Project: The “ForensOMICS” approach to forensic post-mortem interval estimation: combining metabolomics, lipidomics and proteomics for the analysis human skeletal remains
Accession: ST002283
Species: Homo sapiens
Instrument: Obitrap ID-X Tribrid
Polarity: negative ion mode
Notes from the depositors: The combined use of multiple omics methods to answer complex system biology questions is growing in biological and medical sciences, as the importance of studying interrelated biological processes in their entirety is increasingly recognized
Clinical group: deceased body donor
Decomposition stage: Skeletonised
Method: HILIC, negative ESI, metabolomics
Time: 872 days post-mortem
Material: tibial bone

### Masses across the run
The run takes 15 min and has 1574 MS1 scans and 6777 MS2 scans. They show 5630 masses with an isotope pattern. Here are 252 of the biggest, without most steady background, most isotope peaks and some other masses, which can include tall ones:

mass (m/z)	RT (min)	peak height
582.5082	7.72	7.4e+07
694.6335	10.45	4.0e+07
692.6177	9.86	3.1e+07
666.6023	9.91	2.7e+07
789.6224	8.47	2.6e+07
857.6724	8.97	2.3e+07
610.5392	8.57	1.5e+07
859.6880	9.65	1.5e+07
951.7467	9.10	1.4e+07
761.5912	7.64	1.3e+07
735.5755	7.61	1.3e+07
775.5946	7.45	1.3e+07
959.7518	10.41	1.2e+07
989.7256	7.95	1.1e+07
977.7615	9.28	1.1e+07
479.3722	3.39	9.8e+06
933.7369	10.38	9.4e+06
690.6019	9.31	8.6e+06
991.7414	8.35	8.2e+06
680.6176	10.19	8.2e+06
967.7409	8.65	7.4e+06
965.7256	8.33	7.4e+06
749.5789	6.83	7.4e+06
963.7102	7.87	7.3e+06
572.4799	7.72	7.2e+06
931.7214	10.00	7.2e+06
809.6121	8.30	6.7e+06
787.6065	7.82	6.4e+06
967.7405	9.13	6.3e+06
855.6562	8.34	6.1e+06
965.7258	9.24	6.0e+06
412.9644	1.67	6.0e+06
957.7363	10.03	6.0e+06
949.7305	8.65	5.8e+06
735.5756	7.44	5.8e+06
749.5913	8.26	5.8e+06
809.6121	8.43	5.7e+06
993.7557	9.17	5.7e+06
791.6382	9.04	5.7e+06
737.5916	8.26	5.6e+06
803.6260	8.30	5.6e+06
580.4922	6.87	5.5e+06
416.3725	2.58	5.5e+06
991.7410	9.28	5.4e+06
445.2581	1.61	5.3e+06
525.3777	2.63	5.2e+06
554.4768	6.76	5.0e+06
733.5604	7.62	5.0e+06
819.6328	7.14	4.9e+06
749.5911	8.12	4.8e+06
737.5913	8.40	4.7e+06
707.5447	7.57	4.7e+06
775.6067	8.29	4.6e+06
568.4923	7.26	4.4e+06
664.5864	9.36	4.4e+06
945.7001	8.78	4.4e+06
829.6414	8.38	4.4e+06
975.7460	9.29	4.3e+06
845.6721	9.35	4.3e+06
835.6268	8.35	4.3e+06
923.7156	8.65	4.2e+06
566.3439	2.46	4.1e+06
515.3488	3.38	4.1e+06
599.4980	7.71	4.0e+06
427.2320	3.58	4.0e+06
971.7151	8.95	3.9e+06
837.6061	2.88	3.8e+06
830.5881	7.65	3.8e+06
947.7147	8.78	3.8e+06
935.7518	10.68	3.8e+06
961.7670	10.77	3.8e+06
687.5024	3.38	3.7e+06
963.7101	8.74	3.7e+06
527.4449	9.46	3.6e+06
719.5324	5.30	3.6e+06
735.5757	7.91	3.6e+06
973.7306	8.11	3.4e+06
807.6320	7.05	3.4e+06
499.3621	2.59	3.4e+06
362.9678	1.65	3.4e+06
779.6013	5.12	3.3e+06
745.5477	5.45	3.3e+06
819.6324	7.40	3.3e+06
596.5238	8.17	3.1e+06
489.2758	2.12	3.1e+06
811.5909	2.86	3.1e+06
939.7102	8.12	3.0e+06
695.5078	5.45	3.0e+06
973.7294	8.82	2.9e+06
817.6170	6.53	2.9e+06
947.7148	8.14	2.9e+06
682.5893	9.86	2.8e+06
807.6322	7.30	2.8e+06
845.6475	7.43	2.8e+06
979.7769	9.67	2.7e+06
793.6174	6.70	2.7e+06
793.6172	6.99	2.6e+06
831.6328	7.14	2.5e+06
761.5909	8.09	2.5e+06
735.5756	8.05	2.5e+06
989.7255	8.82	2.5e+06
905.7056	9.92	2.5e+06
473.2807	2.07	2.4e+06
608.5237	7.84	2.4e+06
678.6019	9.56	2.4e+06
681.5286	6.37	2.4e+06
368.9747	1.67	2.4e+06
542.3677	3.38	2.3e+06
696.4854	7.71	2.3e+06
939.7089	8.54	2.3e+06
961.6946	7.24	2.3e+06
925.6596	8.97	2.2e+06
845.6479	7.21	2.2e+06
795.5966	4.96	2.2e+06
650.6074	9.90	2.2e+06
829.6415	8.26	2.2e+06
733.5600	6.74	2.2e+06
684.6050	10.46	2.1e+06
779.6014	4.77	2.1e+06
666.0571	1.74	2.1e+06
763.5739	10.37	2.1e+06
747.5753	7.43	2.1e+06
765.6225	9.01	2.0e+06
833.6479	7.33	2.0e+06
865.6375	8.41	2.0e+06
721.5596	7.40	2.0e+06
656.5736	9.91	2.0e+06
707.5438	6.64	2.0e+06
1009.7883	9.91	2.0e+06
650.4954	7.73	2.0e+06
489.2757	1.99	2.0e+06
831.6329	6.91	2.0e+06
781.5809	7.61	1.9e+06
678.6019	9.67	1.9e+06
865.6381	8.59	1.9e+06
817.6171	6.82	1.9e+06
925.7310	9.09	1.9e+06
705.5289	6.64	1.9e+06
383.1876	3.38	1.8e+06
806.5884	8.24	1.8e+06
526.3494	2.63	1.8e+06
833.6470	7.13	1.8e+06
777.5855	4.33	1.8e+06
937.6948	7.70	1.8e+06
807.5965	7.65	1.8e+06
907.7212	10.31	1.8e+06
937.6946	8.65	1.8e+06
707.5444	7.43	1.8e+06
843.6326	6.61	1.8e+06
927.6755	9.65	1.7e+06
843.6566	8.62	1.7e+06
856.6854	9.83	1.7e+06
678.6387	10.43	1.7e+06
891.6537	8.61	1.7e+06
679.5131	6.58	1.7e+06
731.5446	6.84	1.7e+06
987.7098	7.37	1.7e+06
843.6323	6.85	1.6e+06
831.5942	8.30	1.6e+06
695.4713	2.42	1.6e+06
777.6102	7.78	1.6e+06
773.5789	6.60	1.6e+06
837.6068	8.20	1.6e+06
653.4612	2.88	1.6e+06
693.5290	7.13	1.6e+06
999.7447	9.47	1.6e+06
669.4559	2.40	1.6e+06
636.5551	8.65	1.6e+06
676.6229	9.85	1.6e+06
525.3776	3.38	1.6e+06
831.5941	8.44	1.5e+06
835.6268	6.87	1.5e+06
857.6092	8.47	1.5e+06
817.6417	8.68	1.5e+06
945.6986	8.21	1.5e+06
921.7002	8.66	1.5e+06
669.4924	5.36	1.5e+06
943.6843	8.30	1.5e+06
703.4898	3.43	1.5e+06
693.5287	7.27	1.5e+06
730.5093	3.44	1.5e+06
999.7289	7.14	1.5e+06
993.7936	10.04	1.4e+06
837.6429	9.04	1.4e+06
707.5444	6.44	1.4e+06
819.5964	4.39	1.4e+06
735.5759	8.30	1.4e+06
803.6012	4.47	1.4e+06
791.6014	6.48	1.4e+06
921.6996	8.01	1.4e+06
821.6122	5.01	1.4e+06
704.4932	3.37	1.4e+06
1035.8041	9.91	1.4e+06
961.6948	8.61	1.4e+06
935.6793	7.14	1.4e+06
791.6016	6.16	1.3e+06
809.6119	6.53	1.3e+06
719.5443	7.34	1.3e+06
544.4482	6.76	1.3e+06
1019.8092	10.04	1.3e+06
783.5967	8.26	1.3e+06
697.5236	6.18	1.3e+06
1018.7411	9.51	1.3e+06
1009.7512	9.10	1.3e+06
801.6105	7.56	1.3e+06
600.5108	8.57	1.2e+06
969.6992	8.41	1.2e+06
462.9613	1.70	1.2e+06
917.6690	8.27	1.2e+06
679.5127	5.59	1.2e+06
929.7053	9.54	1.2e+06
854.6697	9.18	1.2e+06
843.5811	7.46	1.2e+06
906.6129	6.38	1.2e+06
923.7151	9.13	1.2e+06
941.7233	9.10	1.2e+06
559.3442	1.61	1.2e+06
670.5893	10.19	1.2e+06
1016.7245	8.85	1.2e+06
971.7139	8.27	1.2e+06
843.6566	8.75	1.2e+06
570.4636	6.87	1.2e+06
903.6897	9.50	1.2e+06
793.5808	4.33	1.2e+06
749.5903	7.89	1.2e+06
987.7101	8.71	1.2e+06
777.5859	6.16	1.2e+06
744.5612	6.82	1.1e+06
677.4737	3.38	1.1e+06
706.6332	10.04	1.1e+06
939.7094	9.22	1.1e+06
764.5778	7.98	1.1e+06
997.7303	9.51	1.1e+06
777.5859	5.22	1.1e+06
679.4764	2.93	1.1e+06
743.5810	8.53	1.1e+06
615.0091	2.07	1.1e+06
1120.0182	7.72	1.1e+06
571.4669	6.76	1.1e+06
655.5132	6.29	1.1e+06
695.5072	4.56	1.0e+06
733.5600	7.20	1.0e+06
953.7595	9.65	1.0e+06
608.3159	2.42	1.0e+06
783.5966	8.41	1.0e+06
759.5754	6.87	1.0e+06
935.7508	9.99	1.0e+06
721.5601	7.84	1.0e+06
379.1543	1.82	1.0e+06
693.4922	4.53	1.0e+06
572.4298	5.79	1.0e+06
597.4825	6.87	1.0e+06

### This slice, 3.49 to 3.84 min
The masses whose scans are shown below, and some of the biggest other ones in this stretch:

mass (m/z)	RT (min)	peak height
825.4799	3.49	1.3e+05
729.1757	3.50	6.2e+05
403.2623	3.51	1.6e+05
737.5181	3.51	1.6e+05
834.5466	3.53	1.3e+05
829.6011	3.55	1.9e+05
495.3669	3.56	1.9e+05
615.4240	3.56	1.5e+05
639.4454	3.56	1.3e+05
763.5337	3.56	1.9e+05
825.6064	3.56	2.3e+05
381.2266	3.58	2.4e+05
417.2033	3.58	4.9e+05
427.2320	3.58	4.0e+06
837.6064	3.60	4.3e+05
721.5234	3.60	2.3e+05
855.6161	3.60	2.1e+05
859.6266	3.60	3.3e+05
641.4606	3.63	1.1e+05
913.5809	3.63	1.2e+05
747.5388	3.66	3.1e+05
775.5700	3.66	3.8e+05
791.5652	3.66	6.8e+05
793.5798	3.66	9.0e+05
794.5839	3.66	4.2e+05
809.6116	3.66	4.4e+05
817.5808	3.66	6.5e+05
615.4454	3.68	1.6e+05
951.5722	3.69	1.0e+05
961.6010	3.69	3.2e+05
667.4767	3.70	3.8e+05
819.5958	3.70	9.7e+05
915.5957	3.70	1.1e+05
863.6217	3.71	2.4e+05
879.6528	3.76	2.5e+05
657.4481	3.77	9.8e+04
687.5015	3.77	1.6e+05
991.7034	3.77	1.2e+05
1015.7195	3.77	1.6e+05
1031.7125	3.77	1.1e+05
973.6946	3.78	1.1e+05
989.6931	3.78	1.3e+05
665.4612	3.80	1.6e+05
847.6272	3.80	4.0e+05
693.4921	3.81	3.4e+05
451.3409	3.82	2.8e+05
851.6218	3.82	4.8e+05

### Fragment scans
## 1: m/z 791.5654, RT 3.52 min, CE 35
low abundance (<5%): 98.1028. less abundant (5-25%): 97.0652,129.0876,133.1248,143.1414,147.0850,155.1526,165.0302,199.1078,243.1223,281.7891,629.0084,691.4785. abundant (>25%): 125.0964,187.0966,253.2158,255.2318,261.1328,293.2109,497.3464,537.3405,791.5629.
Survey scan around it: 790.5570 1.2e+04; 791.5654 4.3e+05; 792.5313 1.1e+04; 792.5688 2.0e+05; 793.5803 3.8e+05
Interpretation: Ion formula C46H79O10-; adduct and structure open.
Annotated peaks:
- 791.5629 C46H79O10- precursor
- 691.4785 C40H67O9-
- 537.3405 C30H49O8-
- 497.3464 C28H49O7-
- 293.2109 C18H29O3-
- 261.1328 C12H21O6-
- 255.2318 C16H31O2-
- 253.2158 C16H29O2-
- 243.1223 C12H19O5-
- 187.0966 C9H15O4-
- 125.0964 C8H13O-
- 97.0652 C6H9O-

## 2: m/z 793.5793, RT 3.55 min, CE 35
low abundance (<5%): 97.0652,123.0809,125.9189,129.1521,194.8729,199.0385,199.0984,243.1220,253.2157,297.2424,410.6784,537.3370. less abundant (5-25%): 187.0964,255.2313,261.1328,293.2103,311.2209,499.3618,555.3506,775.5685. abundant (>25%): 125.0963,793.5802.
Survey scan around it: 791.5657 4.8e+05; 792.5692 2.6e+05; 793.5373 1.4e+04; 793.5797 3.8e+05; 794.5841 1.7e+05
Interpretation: Tentative composition C46H81O10-.
Annotated peaks:
- 793.5802 C46H81O10- precursor
- 775.5685 C46H79O9- loss of H2O
- 555.3506 C30H51O9-
- 537.3370 C30H49O8-
- 499.3618 C28H51O7-
- 311.2209 C18H31O4-
- 297.2424 C18H33O3-
- 293.2103 C18H29O3-
- 261.1328 C12H21O6-
- 255.2313 C16H31O2-
- 253.2157 C16H29O2-
- 243.1220 C12H19O5-
- 199.0984 C10H15O4-
- 199.0385 C12H7O3-
- 187.0964 C9H15O4-
- 125.0963 C8H13O-
- 123.0809 C8H11O-
- 97.0652 C6H9O-

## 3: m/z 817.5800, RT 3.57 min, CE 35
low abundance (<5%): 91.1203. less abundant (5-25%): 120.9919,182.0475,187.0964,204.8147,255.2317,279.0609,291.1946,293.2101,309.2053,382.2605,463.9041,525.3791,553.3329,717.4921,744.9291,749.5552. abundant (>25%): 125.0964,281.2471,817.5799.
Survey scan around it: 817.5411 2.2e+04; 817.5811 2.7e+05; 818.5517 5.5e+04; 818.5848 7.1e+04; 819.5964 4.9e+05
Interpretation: Tentative composition C48H81O10-.
Annotated peaks:
- 817.5799 C48H81O10- precursor
- 749.5552 C44H77O9- loss of C4H4O
- 717.4921 C42H69O9-
- 553.3329 C30H49O9-
- 525.3791 C30H53O7-
- 309.2053 C18H29O4-
- 293.2101 C18H29O3-
- 291.1946 C18H27O3-
- 281.2471 C18H33O2-
- 255.2317 C16H31O2-
- 187.0964 C9H15O4-
- 125.0964 C8H13O-

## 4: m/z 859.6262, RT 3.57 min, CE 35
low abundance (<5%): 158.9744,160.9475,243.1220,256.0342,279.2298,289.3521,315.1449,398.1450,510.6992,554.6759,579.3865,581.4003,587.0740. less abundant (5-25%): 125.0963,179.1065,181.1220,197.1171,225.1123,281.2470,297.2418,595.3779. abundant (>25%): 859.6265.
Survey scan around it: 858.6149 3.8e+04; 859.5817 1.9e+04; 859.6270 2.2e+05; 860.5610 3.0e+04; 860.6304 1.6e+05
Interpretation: Tentative composition C51H87O10-.
Annotated peaks:
- 859.6265 C51H87O10- precursor
- 595.3779 C33H55O9-
- 581.4003 C33H57O8-
- 579.3865 C33H55O8-
- 315.1449 C15H23O7-
- 297.2418 C18H33O3-
- 281.2470 C18H33O2-
- 279.2298 C18H31O2-
- 243.1220 C12H19O5-
- 225.1123 C12H17O4-
- 197.1171 C11H17O3-
- 181.1220 C11H17O2-
- 179.1065 C11H15O2-
- 125.0963 C8H13O-

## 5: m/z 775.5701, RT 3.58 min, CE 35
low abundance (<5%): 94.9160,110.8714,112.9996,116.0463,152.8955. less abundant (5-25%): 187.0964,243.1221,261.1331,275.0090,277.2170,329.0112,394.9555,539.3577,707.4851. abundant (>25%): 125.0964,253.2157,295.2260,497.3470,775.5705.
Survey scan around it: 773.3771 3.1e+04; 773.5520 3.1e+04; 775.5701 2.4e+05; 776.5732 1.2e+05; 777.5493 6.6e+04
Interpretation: Appears at about the same time as scan 2, which has this ion among its fragments, so it may be a piece broken off in the ion source. Going by this scan only: Tentative composition C46H79O9-.
Annotated peaks:
- 775.5705 C46H79O9- precursor
- 539.3577 C30H51O8-
- 497.3470 C28H49O7-
- 295.2260 C18H31O3-
- 277.2170 C18H29O2-
- 261.1331 C12H21O6-
- 253.2157 C16H29O2-
- 243.1221 C12H19O5-
- 187.0964 C9H15O4-
- 125.0964 C8H13O-

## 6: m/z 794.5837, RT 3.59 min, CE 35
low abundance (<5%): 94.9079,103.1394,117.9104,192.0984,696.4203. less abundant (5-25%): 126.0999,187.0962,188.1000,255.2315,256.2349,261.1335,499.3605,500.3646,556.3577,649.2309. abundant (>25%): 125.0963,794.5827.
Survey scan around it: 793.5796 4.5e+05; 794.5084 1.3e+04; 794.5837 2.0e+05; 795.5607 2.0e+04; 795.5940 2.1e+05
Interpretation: C46H81O10-; most likely C46H82O10 as [M-H]-. No structure assigned. The selected precursor is its M+1 isotope peak.

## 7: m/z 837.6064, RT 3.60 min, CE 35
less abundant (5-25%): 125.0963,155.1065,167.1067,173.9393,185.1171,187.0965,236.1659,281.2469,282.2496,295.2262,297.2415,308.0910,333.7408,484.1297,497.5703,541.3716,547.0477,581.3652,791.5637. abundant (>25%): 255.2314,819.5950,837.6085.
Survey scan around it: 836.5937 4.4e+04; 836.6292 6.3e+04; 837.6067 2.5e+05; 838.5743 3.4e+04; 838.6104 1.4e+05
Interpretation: Tentative composition C48H85O11-. This ion alone may not settle the call.
Annotated peaks:
- 837.6085 C48H85O11- precursor
- 819.5950 C48H83O10- loss of H2O
- 791.5637 C46H79O10- loss of C2H6O
- 581.3652 C32H53O9-
- 541.3716 C30H53O8-
- 297.2415 C18H33O3-
- 295.2262 C18H31O3-
- 281.2469 C18H33O2-
- 255.2314 C16H31O2-
- 187.0965 C9H15O4-
- 185.1171 C10H17O3-
- 167.1067 C10H15O2-
- 155.1065 C9H15O2-
- 125.0963 C8H13O-

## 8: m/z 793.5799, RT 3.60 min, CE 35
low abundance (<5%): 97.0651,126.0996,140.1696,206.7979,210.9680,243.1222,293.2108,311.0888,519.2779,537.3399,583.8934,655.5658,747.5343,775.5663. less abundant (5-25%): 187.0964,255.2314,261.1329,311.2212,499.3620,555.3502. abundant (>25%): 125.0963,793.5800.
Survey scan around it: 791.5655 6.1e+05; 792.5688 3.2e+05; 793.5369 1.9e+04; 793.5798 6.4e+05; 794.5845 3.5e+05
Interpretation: Tentative composition C46H81O10-.
Annotated peaks:
- 793.5800 C46H81O10- precursor
- 775.5663 C46H79O9- loss of H2O
- 747.5343 C44H75O9- loss of C2H6O
- 655.5658 C43H75O4-
- 555.3502 C30H51O9-
- 537.3399 C30H49O8-
- 499.3620 C28H51O7-
- 311.2212 C18H31O4-
- 311.0888 C18H15O5-
- 293.2108 C18H29O3-
- 261.1329 C12H21O6-
- 255.2314 C16H31O2-
- 243.1222 C12H19O5-
- 187.0964 C9H15O4-
- 125.0963 C8H13O-
- 97.0651 C6H9O-

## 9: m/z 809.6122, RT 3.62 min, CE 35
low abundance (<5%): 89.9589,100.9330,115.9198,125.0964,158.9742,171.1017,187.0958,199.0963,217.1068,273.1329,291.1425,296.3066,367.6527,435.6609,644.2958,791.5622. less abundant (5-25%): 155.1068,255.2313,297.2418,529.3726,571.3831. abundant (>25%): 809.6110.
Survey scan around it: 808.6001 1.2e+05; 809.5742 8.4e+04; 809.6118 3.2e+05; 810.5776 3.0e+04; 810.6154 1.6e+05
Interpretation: Tentative composition C47H85O10-.
Annotated peaks:
- 809.6110 C47H85O10- precursor
- 571.3831 C31H55O9-
- 529.3726 C29H53O8-
- 297.2418 C18H33O3-
- 291.1425 C13H23O7-
- 273.1329 C13H21O6-
- 255.2313 C16H31O2-
- 217.1068 C10H17O5-
- 199.0963 C10H15O4-
- 187.0958 C9H15O4-
- 171.1017 C9H15O3-
- 155.1068 C9H15O2-
- 125.0964 C8H13O-

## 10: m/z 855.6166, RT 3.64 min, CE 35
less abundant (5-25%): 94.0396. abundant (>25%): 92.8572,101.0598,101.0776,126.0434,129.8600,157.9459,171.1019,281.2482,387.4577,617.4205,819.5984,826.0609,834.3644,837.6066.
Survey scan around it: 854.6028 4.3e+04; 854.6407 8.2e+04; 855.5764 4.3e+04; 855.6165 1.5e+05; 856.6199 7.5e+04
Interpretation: Tentative composition C48H87O12-. This ion alone may not settle the call.
Annotated peaks:
- 837.6066 C48H85O11- loss of H2O
- 819.5984 C48H83O10- loss of 2 H2O
- 617.4205 C33H61O10-
- 281.2482 C18H33O2-
- 171.1019 C9H15O3-
- 101.0598 C5H9O2-

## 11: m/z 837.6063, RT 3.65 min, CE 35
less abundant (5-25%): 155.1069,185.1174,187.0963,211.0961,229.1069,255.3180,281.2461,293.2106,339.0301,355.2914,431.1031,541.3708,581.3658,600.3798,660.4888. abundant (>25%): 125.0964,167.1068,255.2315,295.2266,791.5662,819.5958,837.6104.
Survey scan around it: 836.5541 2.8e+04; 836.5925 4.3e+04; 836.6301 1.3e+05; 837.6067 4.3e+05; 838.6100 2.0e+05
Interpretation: Tentative composition C48H85O11-. This ion alone may not settle the call.
Annotated peaks:
- 837.6104 C48H85O11- precursor
- 819.5958 C48H83O10- loss of H2O
- 791.5662 C46H79O10- loss of C2H6O
- 581.3658 C32H53O9-
- 541.3708 C30H53O8-
- 295.2266 C18H31O3-
- 293.2106 C18H29O3-
- 281.2461 C18H33O2-
- 255.2315 C16H31O2-
- 229.1069 C11H17O5-
- 211.0961 C11H15O4-
- 187.0963 C9H15O4-
- 185.1174 C10H17O3-
- 167.1068 C10H15O2-
- 155.1069 C9H15O2-
- 125.0964 C8H13O-

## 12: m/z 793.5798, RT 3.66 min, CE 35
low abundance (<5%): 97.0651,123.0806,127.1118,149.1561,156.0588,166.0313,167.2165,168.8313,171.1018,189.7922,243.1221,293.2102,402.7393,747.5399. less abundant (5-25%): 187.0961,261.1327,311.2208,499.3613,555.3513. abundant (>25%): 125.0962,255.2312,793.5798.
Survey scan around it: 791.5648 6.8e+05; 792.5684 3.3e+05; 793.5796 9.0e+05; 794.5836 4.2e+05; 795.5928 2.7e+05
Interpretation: Tentative composition C46H81O10-.
Annotated peaks:
- 793.5798 C46H81O10- precursor
- 747.5399 C44H75O9- loss of C2H6O
- 555.3513 C30H51O9-
- 499.3613 C28H51O7-
- 311.2208 C18H31O4-
- 293.2102 C18H29O3-
- 261.1327 C12H21O6-
- 255.2312 C16H31O2-
- 243.1221 C12H19O5-
- 187.0961 C9H15O4-
- 171.1018 C9H15O3-
- 125.0962 C8H13O-
- 123.0806 C8H11O-
- 97.0651 C6H9O-

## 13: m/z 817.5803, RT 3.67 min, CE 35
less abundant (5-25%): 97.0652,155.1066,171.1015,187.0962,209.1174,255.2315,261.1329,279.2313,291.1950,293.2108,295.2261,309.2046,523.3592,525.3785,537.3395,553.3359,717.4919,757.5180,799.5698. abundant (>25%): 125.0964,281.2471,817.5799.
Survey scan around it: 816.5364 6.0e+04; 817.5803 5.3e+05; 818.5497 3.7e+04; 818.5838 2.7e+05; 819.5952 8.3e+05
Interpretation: Tentative composition C48H81O10-.
Annotated peaks:
- 817.5799 C48H81O10- precursor
- 799.5698 C48H79O9- loss of H2O
- 757.5180 C45H73O9- loss of C3H8O
- 717.4919 C42H69O9-
- 553.3359 C30H49O9-
- 537.3395 C30H49O8-
- 525.3785 C30H53O7-
- 523.3592 C30H51O7-
- 309.2046 C18H29O4-
- 295.2261 C18H31O3-
- 293.2108 C18H29O3-
- 291.1950 C18H27O3-
- 281.2471 C18H33O2-
- 279.2313 C18H31O2-
- 261.1329 C12H21O6-
- 255.2315 C16H31O2-
- 209.1174 C12H17O3-
- 187.0962 C9H15O4-
- 171.1015 C9H15O3-
- 155.1066 C9H15O2-
- 125.0964 C8H13O-
- 97.0652 C6H9O-

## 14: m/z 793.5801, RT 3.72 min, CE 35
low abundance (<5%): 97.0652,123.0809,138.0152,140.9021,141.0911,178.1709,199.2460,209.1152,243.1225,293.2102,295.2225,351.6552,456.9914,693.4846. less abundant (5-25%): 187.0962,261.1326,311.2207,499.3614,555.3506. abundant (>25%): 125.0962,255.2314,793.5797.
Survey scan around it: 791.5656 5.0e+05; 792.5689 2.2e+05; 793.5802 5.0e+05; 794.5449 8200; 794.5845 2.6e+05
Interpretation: Tentative composition C46H81O10-.
Annotated peaks:
- 793.5797 C46H81O10- precursor
- 555.3506 C30H51O9-
- 499.3614 C28H51O7-
- 311.2207 C18H31O4-
- 293.2102 C18H29O3-
- 261.1326 C12H21O6-
- 255.2314 C16H31O2-
- 243.1225 C12H19O5-
- 187.0962 C9H15O4-
- 141.0911 C8H13O2-
- 125.0962 C8H13O-
- 123.0809 C8H11O-
- 97.0652 C6H9O-

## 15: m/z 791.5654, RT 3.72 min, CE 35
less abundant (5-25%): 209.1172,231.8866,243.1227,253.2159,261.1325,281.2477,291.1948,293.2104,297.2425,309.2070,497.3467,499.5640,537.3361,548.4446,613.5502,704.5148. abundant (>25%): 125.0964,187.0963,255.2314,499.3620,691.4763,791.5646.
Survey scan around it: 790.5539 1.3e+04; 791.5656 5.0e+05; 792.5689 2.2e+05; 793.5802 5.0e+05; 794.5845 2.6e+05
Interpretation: Tentative composition C46H79O10-.
Annotated peaks:
- 791.5646 C46H79O10- precursor
- 691.4763 C40H67O9-
- 613.5502 C41H73O3-
- 537.3361 C30H49O8-
- 499.3620 C28H51O7-
- 497.3467 C28H49O7-
- 309.2070 C18H29O4-
- 297.2425 C18H33O3-
- 293.2104 C18H29O3-
- 291.1948 C18H27O3-
- 281.2477 C18H33O2-
- 261.1325 C12H21O6-
- 255.2314 C16H31O2-
- 253.2159 C16H29O2-
- 243.1227 C12H19O5-
- 209.1172 C12H17O3-
- 187.0963 C9H15O4-
- 125.0964 C8H13O-

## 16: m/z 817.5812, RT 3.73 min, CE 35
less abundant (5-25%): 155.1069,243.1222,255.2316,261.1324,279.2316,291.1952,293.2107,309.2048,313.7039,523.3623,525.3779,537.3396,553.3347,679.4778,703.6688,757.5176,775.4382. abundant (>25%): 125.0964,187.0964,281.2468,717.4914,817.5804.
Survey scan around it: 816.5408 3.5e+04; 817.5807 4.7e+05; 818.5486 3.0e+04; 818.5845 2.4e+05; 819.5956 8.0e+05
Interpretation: Tentative composition C48H81O10-.
Annotated peaks:
- 817.5804 C48H81O10- precursor
- 757.5176 C45H73O9- loss of C3H8O
- 717.4914 C42H69O9-
- 679.4778 C39H67O9-
- 553.3347 C30H49O9-
- 537.3396 C30H49O8-
- 525.3779 C30H53O7-
- 523.3623 C30H51O7-
- 309.2048 C18H29O4-
- 293.2107 C18H29O3-
- 291.1952 C18H27O3-
- 281.2468 C18H33O2-
- 279.2316 C18H31O2-
- 261.1324 C12H21O6-
- 255.2316 C16H31O2-
- 243.1222 C12H19O5-
- 187.0964 C9H15O4-
- 155.1069 C9H15O2-
- 125.0964 C8H13O-

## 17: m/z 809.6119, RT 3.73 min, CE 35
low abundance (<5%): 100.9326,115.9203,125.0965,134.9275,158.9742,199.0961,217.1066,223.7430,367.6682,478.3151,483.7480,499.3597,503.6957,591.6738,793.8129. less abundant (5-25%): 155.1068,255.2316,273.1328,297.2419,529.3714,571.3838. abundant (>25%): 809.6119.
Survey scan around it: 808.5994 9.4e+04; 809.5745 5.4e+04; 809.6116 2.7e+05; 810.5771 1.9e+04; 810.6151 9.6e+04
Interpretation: Tentative composition C47H85O10-.
Annotated peaks:
- 809.6119 C47H85O10- precursor
- 571.3838 C31H55O9-
- 529.3714 C29H53O8-
- 499.3597 C28H51O7-
- 297.2419 C18H33O3-
- 273.1328 C13H21O6-
- 255.2316 C16H31O2-
- 217.1066 C10H17O5-
- 199.0961 C10H15O4-
- 155.1068 C9H15O2-
- 125.0965 C8H13O-

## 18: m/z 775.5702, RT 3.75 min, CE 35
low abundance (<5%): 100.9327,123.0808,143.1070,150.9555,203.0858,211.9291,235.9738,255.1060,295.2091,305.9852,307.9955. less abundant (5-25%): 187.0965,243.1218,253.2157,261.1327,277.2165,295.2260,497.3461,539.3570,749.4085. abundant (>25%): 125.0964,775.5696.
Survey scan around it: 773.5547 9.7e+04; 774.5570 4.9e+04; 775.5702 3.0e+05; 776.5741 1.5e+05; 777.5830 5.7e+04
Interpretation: Appears at about the same time as scan 2, which has this ion among its fragments, so it may be a piece broken off in the ion source. Going by this scan only: Tentative composition C46H79O9-.
Annotated peaks:
- 775.5696 C46H79O9- precursor
- 539.3570 C30H51O8-
- 497.3461 C28H49O7-
- 295.2260 C18H31O3-
- 295.2091 C14H31O6-
- 277.2165 C18H29O2-
- 261.1327 C12H21O6-
- 255.1060 C9H19O8-
- 253.2157 C16H29O2-
- 243.1218 C12H19O5-
- 203.0858 C16H11-
- 187.0965 C9H15O4-
- 143.1070 C8H15O2-
- 125.0964 C8H13O-
- 123.0808 C8H11O-

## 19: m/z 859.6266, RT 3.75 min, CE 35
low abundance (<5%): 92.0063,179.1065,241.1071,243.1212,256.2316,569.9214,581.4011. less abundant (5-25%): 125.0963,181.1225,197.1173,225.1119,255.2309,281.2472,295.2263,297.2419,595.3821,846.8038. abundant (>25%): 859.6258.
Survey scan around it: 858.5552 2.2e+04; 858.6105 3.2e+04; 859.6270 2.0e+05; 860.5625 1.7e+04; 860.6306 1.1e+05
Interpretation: Tentative composition C51H87O10-.
Annotated peaks:
- 859.6258 C51H87O10- precursor
- 595.3821 C33H55O9-
- 581.4011 C33H57O8-
- 297.2419 C18H33O3-
- 295.2263 C18H31O3-
- 281.2472 C18H33O2-
- 255.2309 C16H31O2-
- 243.1212 C12H19O5-
- 241.1071 C12H17O5-
- 225.1119 C12H17O4-
- 197.1173 C11H17O3-
- 181.1225 C11H17O2-
- 179.1065 C11H15O2-
- 125.0963 C8H13O-

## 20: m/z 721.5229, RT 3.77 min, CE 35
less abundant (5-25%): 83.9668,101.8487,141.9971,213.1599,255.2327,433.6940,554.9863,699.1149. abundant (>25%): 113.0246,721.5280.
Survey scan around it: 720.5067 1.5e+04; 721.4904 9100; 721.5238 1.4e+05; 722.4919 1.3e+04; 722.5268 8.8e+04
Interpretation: Tentative composition C42H73O9-. A better scan would help confirm this.

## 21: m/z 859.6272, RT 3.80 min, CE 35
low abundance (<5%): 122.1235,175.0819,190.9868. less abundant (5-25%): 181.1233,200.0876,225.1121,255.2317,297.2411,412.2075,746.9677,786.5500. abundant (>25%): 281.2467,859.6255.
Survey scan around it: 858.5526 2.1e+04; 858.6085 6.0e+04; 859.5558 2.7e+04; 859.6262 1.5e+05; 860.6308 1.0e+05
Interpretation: Tentative composition C51H87O10-.
Annotated peaks:
- 859.6255 C51H87O10- precursor
- 297.2411 C18H33O3-
- 281.2467 C18H33O2-
- 255.2317 C16H31O2-
- 225.1121 C12H17O4-
- 181.1233 C11H17O2-

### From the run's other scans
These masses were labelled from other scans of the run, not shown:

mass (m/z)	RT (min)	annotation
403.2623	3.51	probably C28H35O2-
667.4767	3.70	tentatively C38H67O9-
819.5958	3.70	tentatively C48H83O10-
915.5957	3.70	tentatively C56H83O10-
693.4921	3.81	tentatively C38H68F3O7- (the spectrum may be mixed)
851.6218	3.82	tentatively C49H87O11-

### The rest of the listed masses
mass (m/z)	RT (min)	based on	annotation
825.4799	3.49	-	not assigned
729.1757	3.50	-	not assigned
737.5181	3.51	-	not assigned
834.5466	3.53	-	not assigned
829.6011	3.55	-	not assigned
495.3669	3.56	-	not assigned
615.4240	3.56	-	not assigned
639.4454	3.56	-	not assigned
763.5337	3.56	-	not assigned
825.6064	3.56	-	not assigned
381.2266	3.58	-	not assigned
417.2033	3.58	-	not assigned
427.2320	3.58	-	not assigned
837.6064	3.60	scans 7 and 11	tentatively C48H85O11-
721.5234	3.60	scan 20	tentatively C42H73O9-
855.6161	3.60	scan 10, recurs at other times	tentatively C48H87O12- (perhaps background, or a peak's tail)
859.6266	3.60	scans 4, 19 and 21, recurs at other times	tentatively C51H87O10- (perhaps background, or a peak's tail)
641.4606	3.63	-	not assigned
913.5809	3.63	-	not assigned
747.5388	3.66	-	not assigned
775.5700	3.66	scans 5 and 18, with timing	C46H79O9-, probably an in-source fragment of the molecule that gives 793.5798 (tentatively C46H81O10-)
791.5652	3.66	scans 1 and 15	C46H79O10-
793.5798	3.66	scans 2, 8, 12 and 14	tentatively C46H81O10-
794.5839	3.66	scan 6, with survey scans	probably an isotope peak of 793.5798
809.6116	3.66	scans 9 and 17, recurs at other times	tentatively C47H85O10- (perhaps background, or a peak's tail)
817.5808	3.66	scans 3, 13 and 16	tentatively C48H81O10-
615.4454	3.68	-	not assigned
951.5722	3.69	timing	probably [M+Cl]- of the molecule that gives 915.5957 (tentatively C56H84O10)
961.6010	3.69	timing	probably [M+HCOO]- of the molecule that gives 915.5957 (tentatively C56H84O10)
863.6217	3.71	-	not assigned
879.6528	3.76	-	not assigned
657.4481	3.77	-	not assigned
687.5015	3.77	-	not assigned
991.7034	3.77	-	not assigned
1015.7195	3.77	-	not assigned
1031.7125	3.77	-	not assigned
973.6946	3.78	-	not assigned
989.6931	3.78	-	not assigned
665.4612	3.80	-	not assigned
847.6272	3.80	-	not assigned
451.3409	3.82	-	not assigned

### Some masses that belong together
- At 3.70 min, 3 masses probably come from one molecule, C56H84O10: 915.5957 [M-H]-, 961.6010 [M+HCOO]- and 951.5722 [M+Cl]-.